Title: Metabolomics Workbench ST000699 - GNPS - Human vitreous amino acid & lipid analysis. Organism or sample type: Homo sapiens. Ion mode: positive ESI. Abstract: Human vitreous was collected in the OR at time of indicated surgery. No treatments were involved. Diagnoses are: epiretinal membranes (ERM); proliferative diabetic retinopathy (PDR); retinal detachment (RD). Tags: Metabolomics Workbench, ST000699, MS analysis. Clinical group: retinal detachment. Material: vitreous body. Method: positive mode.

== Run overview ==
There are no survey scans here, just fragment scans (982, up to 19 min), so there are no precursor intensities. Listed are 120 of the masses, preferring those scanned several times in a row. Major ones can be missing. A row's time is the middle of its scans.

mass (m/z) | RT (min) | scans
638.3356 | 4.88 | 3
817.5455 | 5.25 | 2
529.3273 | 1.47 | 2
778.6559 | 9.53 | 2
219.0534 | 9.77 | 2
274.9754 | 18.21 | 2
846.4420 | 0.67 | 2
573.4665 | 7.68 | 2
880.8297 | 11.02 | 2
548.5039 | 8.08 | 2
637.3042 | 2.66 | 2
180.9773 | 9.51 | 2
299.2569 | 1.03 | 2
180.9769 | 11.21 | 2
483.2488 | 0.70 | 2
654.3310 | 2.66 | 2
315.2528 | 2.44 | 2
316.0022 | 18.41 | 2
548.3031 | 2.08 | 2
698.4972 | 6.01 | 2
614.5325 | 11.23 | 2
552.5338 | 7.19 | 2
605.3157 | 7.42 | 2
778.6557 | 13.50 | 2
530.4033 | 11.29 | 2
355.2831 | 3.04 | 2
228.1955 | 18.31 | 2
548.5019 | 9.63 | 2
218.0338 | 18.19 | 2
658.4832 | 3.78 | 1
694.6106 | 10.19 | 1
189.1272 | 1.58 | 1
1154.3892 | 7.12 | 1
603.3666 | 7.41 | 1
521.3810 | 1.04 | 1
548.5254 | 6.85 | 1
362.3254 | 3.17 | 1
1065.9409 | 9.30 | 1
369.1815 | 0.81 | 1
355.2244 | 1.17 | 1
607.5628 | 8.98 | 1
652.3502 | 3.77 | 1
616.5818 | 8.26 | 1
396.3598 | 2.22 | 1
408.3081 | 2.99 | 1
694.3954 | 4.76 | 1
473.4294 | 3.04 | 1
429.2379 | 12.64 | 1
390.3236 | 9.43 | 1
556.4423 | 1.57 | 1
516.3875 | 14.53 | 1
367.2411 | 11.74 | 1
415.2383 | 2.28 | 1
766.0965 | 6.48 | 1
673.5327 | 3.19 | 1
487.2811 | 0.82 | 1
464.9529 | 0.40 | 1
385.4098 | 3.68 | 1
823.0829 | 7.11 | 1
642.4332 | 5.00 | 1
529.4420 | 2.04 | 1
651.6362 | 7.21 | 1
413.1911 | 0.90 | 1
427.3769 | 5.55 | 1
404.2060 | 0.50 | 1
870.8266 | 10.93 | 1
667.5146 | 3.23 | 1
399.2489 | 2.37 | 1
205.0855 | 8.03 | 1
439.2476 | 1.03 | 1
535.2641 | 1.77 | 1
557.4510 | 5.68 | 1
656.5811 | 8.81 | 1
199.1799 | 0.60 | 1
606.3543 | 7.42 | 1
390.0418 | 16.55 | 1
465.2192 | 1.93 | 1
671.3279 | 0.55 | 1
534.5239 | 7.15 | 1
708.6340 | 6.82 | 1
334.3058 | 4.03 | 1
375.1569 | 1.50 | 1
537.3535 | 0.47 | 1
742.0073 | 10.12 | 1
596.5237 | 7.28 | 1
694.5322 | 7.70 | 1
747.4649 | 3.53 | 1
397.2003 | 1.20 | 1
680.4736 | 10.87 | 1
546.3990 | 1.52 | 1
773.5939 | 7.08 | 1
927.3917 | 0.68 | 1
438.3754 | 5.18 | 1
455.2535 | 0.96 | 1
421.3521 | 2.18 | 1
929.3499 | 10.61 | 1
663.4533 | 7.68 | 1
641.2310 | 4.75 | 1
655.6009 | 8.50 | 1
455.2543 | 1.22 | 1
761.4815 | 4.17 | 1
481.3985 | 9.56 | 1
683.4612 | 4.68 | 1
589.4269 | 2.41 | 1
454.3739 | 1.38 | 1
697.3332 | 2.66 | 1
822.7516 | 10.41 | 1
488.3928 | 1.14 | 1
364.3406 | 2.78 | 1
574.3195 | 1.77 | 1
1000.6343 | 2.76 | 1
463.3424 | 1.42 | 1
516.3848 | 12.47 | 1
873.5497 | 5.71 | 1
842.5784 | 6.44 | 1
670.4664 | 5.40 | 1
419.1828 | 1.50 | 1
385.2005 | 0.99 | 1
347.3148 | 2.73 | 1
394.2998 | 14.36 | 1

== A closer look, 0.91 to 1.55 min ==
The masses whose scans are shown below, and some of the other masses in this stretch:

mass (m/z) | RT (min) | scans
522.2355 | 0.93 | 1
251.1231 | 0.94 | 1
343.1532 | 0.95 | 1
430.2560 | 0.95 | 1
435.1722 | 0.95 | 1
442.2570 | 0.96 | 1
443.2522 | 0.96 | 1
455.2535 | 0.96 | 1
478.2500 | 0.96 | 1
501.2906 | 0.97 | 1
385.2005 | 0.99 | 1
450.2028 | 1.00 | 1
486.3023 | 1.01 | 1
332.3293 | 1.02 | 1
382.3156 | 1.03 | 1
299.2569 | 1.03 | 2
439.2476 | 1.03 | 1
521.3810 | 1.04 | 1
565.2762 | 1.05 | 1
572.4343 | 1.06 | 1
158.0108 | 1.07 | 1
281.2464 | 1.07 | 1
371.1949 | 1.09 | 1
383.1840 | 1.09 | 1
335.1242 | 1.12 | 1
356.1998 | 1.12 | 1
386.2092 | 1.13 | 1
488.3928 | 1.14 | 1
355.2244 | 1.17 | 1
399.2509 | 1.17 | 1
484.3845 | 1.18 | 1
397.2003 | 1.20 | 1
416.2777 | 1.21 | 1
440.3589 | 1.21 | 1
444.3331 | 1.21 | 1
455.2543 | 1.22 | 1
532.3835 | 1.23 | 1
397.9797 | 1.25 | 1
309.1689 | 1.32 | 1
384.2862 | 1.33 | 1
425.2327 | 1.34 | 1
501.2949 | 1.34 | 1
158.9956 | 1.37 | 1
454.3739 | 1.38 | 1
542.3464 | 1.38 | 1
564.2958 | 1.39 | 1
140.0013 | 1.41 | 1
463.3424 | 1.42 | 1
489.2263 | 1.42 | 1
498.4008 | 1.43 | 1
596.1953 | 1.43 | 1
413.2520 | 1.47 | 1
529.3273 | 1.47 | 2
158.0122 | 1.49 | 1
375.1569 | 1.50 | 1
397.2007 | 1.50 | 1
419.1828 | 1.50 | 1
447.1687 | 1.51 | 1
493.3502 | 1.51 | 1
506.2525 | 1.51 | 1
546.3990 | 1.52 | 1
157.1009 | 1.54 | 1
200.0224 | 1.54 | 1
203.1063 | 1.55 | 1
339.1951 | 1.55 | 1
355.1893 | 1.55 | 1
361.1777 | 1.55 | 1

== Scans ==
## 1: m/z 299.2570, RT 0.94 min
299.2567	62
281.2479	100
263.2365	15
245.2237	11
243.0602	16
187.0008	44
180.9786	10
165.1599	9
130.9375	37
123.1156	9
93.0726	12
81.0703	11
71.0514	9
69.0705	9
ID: Tentative composition C18H35O3+. A better scan would help confirm this.

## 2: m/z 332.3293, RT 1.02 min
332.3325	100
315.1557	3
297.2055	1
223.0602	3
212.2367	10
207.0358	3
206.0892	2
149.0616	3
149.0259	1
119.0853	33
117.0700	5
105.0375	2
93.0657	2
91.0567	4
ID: [M]+ of C23H42N; a weak lead is dodecyl-[(4-ethylphenyl)methyl]-dimethylazanium, CCCCCCCCCCCC[N+](C)(C)Cc1ccc(CC)cc1 or something close to it. A better scan would help confirm this.
Annotated peaks: 117.0700: C9H9+; 119.0853: C9H11+; 212.2367: C14H30N+ loss of C9H12; 332.3325: C23H42N+ precursor

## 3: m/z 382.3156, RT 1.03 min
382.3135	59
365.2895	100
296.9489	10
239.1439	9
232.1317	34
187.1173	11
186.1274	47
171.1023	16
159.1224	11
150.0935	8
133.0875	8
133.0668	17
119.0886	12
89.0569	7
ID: Mass differences fit NH3 to 365.2895. By mass alone: 171.1023 C9H15O3+.

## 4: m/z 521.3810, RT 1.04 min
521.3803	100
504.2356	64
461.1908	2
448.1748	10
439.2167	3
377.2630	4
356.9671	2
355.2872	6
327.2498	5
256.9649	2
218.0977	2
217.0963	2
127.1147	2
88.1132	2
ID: Tentative composition C29H54NaO6+. This ion alone may not settle the call.

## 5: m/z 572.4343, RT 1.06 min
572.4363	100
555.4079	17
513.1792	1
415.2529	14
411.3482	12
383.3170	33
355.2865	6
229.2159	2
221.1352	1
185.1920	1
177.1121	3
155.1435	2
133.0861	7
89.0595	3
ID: Ion C28H62NO10+, likely [M+NH4]+ of C28H58O10; structure open.
Annotated peaks: 89.0595: C4H9O2+; 133.0861: C6H13O3+; 155.1435: C10H19O+; 177.1121: C8H17O4+; 229.2159: C14H29O2+; 411.3482: C25H47O4+; 415.2529: C18H39O10+ loss of C10H23N; 555.4079: C28H59O10+ loss of NH3; 572.4363: C28H62NO10+ precursor
Possible structures for C28H58O10 [M+NH4]+ (probability): 0.41 CCCCCCCCCCOCCOCCOCCOCCOCCOCCOCCOCCOCCO; 0.05 CC(C)CCCCCCCOCCOCCOCCOCCOCCOCCOCCOCCOCCO; 0.04 CCCCCCC(CCC)OCCOCCOCCOCCOCCOCCOCCOCCOCCO; 0.03 CCCCCCCCC(C)OCCOCCOCCOCCOCCOCCOCCOCCOCCO (in silico); 0.47 something else

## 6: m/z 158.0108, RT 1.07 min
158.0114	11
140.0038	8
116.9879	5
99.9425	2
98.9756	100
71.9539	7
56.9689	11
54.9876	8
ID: Likely inorganic or metal-containing ion.

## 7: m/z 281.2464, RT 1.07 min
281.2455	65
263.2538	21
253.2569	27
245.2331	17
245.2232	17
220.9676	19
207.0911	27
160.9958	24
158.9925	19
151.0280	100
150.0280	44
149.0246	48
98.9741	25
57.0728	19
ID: Unknown.

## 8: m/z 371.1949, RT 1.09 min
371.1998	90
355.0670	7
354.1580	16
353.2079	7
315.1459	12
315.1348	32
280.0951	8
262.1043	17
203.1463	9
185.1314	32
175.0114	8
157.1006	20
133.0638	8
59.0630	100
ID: Mass differences fit C4H8 to 315.1348. By mass alone: 157.1006 C12H13+.

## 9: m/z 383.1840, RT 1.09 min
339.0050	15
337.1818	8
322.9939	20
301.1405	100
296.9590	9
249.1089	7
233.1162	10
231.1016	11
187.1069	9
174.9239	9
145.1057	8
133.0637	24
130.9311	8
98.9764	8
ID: Tentative composition C23H27O5+.

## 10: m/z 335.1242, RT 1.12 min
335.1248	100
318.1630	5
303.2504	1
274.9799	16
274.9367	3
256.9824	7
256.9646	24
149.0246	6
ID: Tentative composition C19H20NaO4+.

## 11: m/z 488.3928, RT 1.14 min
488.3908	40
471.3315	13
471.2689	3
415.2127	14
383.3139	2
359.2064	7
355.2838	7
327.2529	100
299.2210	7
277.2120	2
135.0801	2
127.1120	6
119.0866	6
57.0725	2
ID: Tentative composition C27H54NO6+.
Annotated peaks: 119.0866: C9H11+; 127.1120: C8H15O+; 299.2210: C17H31O4+ loss of C10H23NO2; 327.2529: C19H35O4+ loss of C8H19NO2; 355.2838: C21H39O4+ loss of C6H15NO2; 488.3908: C27H54NO6+ precursor

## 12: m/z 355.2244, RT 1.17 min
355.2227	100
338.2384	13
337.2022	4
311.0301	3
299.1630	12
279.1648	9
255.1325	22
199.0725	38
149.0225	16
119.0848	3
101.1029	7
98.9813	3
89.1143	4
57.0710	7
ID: Tentative composition C21H32NaO3+. A better scan would help confirm this.

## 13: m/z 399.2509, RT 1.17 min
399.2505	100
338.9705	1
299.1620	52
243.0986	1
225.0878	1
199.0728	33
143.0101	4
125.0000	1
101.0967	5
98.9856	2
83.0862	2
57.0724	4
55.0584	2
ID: [M+H]+ of Tri(butoxyethyl)phosphate (C18H39O7P); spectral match. CCCCOCCOP(=O)(OCCOCCCC)OCCOCCCC.
Annotated peaks: 83.0862: C6H11+; 101.0967: C6H13O+; 125.0000: C2H6O4P+; 143.0101: C2H8O5P+; 199.0728: C6H16O5P+; 225.0878: C8H18O5P+ loss of C10H22O2; 243.0986: C8H20O6P+ loss of C10H20O; 299.1620: C12H28O6P+ loss of C6H12O; 399.2505: C18H40O7P+ precursor

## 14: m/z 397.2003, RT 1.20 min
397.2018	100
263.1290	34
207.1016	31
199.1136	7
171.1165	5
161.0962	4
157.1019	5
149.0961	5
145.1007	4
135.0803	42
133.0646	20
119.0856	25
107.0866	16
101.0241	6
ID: Tentative composition C24H29O5+.
Annotated peaks: 101.0241: C4H5O3+; 107.0866: C8H11+; 119.0856: C9H11+; 133.0646: C9H9O+; 135.0803: C9H11O+; 145.1007: C11H13+; 149.0961: C10H13O+; 157.1019: C12H13+; 161.0962: C11H13O+; 171.1165: C13H15+; 207.1016: C12H15O3+ loss of C12H14O2; 263.1290: C15H19O4+ loss of C9H10O; 397.2018: C24H29O5+ precursor
Possible structures for C24H30O6 [M+H-H2O]+ (probability): 0.10 Dimethyldibenzylidene sorbitol, Cc1ccc(C2OC3COC(c4ccc(C)c(C)c4)OC3C(C(O)CO)O2)cc1C; 0.03 Cc1cc(C)cc(C2OC3COC(c4cc(C)cc(C)c4)OC3C(C(O)CO)O2)c1; 0.87 something else

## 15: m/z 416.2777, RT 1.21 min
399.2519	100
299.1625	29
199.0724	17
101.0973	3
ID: Appears at about the same time as scan 13, and together they fit one molecule, C18H39O7P, as [M+H]+ there and [M+NH4]+ here. The ion is then C18H43NO7P+.
Annotated peaks: 199.0724: C6H16O5P+; 299.1625: C12H28O6P+ loss of C6H15NO; 399.2519: C18H40O7P+ loss of NH3

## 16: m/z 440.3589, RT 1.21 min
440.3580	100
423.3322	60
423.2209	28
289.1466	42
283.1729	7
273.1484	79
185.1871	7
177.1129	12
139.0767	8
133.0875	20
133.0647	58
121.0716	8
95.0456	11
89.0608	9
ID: Tentative composition C22H50NO7+. A better scan would help confirm this.

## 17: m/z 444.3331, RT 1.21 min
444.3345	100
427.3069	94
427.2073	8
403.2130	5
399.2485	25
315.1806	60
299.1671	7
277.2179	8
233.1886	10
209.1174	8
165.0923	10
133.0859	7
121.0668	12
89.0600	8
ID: [M+NH4]+ of C24H42O6, probably CC(C)(C)CC(C)(C)c1ccc(OCCOCCOCCOCCOCCO)cc1. Class: Benzene and substituted derivatives.
Annotated peaks: 209.1174: C12H17O3+; 315.1806: C16H27O6+ loss of C8H19N; 427.3069: C24H43O6+ loss of NH3; 444.3345: C24H46NO6+ precursor
Possible structures for C24H42O6 [M+NH4]+ (probability): 0.77 CC(C)(C)CC(C)(C)c1ccc(OCCOCCOCCOCCOCCO)cc1; 0.23 something else

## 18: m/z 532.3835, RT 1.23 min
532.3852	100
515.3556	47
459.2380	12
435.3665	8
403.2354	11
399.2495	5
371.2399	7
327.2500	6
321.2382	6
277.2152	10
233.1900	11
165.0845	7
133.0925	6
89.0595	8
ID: Tentative composition C28H54NO8+.
Annotated peaks: 233.1900: C16H25O+; 277.2152: C18H29O2+; 403.2354: C20H35O8+ loss of C8H19N; 435.3665: C24H51O6+ loss of C4H3NO2; 515.3556: C28H51O8+ loss of NH3; 532.3852: C28H54NO8+ precursor
Possible structures for C28H50O8 [M+NH4]+ (probability): 0.14 CCCCCCCCc1ccc(OCCOCCOCCOCCOCCOCCOCCO)cc1; 0.86 something else

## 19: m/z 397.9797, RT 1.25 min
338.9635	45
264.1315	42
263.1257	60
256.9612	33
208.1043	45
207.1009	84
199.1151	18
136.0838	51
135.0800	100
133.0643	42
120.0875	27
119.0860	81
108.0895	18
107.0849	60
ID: Mass differences fit C2H8NO4P to 256.9612. By mass alone: 119.0860 C9H11+, 107.0849 C8H11+.

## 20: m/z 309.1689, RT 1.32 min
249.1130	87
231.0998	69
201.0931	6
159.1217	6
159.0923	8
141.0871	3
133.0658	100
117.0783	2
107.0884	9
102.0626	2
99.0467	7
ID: Tentative composition C17H25O5+. A better scan would help confirm this.
Annotated peaks: 133.0658: C9H9O+ loss of C8H16O4; 249.1130: C14H17O4+ loss of C3H8O

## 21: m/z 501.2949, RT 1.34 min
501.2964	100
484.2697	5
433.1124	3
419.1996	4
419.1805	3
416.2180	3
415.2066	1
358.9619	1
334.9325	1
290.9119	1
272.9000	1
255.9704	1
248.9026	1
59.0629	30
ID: Tentative composition C28H41N2O6+. This ion alone may not settle the call.

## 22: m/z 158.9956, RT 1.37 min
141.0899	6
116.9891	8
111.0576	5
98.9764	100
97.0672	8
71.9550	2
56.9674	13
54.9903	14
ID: Likely inorganic or metal-containing ion.

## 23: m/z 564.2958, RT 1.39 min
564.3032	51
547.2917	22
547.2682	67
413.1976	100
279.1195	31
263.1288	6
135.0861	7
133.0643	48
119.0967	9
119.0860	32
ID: Tentative composition C33H42NO7+.
Annotated peaks: 119.0860: C9H11+; 133.0643: C9H9O+; 263.1288: C15H19O4+; 413.1976: C24H29O6+ loss of C9H13NO; 547.2682: C33H39O7+ loss of NH3; 547.2917: C33H41NO6+•

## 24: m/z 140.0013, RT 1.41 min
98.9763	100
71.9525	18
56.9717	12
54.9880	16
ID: Likely inorganic or metal-containing ion.

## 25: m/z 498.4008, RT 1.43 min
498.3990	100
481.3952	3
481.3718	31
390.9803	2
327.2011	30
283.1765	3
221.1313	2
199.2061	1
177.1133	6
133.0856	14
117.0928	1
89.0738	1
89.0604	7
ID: Ion C25H56NO8+, likely [M+NH4]+ of C25H52O8; structure open.
Annotated peaks: 89.0604: C4H9O2+; 133.0856: C6H13O3+; 177.1133: C8H17O4+; 283.1765: C12H27O7+; 327.2011: C14H31O8+ loss of C11H25N; 481.3718: C25H53O8+ loss of NH3; 498.3990: C25H56NO8+ precursor

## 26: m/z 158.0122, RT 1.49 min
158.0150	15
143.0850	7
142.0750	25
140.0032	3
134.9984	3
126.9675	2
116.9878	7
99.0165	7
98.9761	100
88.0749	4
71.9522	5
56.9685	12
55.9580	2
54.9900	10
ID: Likely inorganic or metal-containing ion.

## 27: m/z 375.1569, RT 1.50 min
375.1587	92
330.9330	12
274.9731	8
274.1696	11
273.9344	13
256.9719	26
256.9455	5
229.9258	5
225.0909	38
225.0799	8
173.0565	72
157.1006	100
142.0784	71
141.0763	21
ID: Ion C22H24NaO4+, likely [M+Na]+ of C22H24O4; structure open.
Annotated peaks: 142.0784: C11H10+•; 157.1006: C12H13+; 173.0565: C9H10NaO2+; 225.0909: C15H13O2+ loss of C7H11NaO2; 375.1587: C22H24NaO4+ precursor

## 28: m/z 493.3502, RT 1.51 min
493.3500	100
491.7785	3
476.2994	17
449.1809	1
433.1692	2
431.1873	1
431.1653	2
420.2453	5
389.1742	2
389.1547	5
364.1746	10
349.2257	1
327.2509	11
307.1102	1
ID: Composition C27H50NaO6+; not identified further. A better scan would help confirm this.

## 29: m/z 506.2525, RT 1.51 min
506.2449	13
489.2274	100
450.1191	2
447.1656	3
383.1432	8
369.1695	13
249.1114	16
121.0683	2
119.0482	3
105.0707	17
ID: Tentative composition C30H36NO6+.
Annotated peaks: 105.0707: C8H9+; 249.1114: C14H17O4+; 369.1695: C22H25O5+ loss of C8H11NO; 489.2274: C30H33O6+ loss of NH3

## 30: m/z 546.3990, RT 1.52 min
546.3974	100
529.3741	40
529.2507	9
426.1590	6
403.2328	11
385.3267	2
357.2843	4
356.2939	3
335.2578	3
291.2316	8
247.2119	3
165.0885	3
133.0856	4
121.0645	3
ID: Ion C29H56NO8+, likely [M+NH4]+ of C29H52O8; structure open. Class: Benzene and substituted derivatives. A better scan would help confirm this.
Annotated peaks: 121.0645: C8H9O+; 291.2316: C19H31O2+; 403.2328: C20H35O8+ loss of C9H21N; 529.3741: C29H53O8+ loss of NH3; 546.3974: C29H56NO8+ precursor
Possible structures for C29H52O8 [M+NH4]+ (probability): 0.28 CCCCCCC(C)(C)c1ccc(OCCOCCOCCOCCOCCOCCOCCO)cc1; 0.13 CCCCCCCCCc1ccc(OCCOCCOCCOCCOCCOCCOCCO)cc1; 0.04 CCC(C)CCC(CC)c1ccc(OCCOCCOCCOCCOCCOCCOCCO)cc1; 0.04 CC(C)CCCCCCc1ccc(OCCOCCOCCOCCOCCOCCOCCO)cc1; 0.51 something else

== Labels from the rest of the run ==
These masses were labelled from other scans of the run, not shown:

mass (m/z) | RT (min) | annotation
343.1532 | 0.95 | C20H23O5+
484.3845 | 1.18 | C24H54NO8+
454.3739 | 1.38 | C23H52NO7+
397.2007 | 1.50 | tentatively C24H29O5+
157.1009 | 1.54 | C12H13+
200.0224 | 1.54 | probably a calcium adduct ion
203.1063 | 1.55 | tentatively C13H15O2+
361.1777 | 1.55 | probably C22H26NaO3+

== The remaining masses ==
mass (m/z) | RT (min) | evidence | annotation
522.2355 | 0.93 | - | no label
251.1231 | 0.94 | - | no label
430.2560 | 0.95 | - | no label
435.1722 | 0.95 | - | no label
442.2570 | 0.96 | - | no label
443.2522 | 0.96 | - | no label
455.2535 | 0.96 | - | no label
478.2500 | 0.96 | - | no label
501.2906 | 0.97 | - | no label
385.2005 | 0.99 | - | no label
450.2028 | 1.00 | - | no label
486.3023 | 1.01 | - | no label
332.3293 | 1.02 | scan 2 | tentatively dodecyl-[(4-ethylphenyl)methyl]-dimethylazanium or an isomer, C23H42N [M]+, usually a lab contaminant
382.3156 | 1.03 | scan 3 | no label
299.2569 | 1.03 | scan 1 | tentatively C18H35O3+
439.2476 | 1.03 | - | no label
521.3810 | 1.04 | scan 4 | tentatively C29H54NaO6+
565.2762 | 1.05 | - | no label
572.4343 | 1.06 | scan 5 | probably C28H58O10 [M+NH4]+
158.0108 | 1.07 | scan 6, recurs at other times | probably an inorganic or metal-containing ion (perhaps background, or a peak's tail)
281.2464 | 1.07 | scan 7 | no label
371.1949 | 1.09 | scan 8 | no label
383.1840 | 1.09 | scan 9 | tentatively C23H27O5+
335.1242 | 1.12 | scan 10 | tentatively C19H20NaO4+
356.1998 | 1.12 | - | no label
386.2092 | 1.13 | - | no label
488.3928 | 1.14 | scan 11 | tentatively C27H54NO6+
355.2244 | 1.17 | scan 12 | tentatively C21H32NaO3+
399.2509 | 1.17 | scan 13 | putatively Tri(butoxyethyl)phosphate, C18H39O7P [M+H]+, usually a lab contaminant
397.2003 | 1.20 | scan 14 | tentatively C24H29O5+
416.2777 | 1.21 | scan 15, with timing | probably [M+NH4]+ of the molecule that gives 399.2509 (putatively Tri(butoxyethyl)phosphate), usually a lab contaminant
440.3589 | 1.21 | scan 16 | tentatively C22H50NO7+
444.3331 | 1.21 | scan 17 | likely CC(C)(C)CC(C)(C)c1ccc(OCCOCCOCCOCCOCCO)cc1, C24H42O6 [M+NH4]+, usually a lab contaminant
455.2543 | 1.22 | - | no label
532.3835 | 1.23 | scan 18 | tentatively C28H54NO8+
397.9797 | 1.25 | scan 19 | no label
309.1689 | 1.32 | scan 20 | tentatively C17H25O5+
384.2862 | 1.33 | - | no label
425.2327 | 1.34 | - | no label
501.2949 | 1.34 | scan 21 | tentatively C28H41N2O6+
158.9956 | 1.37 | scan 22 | probably an inorganic or metal-containing ion
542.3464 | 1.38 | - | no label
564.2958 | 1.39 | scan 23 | tentatively C33H42NO7+
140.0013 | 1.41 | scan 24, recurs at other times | probably an inorganic or metal-containing ion (perhaps background, or a peak's tail)
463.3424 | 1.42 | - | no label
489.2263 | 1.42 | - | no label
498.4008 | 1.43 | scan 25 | probably C25H52O8 [M+NH4]+
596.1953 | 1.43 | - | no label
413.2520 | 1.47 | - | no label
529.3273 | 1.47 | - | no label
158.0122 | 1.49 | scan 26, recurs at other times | probably an inorganic or metal-containing ion (perhaps background, or a peak's tail)
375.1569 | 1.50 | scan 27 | probably C22H24O4 [M+Na]+
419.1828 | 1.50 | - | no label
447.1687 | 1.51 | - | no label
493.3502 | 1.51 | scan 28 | probably C27H50NaO6+
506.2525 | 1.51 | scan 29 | tentatively C30H36NO6+
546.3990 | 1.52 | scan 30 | probably C29H52O8 [M+NH4]+, in a PEG-type series, so probably a contaminant
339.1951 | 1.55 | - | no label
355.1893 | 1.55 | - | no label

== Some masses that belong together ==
- At 1.17 min, 2 masses probably come from one molecule, putatively Tri(butoxyethyl)phosphate (C18H39O7P), usually a lab contaminant: 399.2509 [M+H]+ and 416.2777 [M+NH4]+.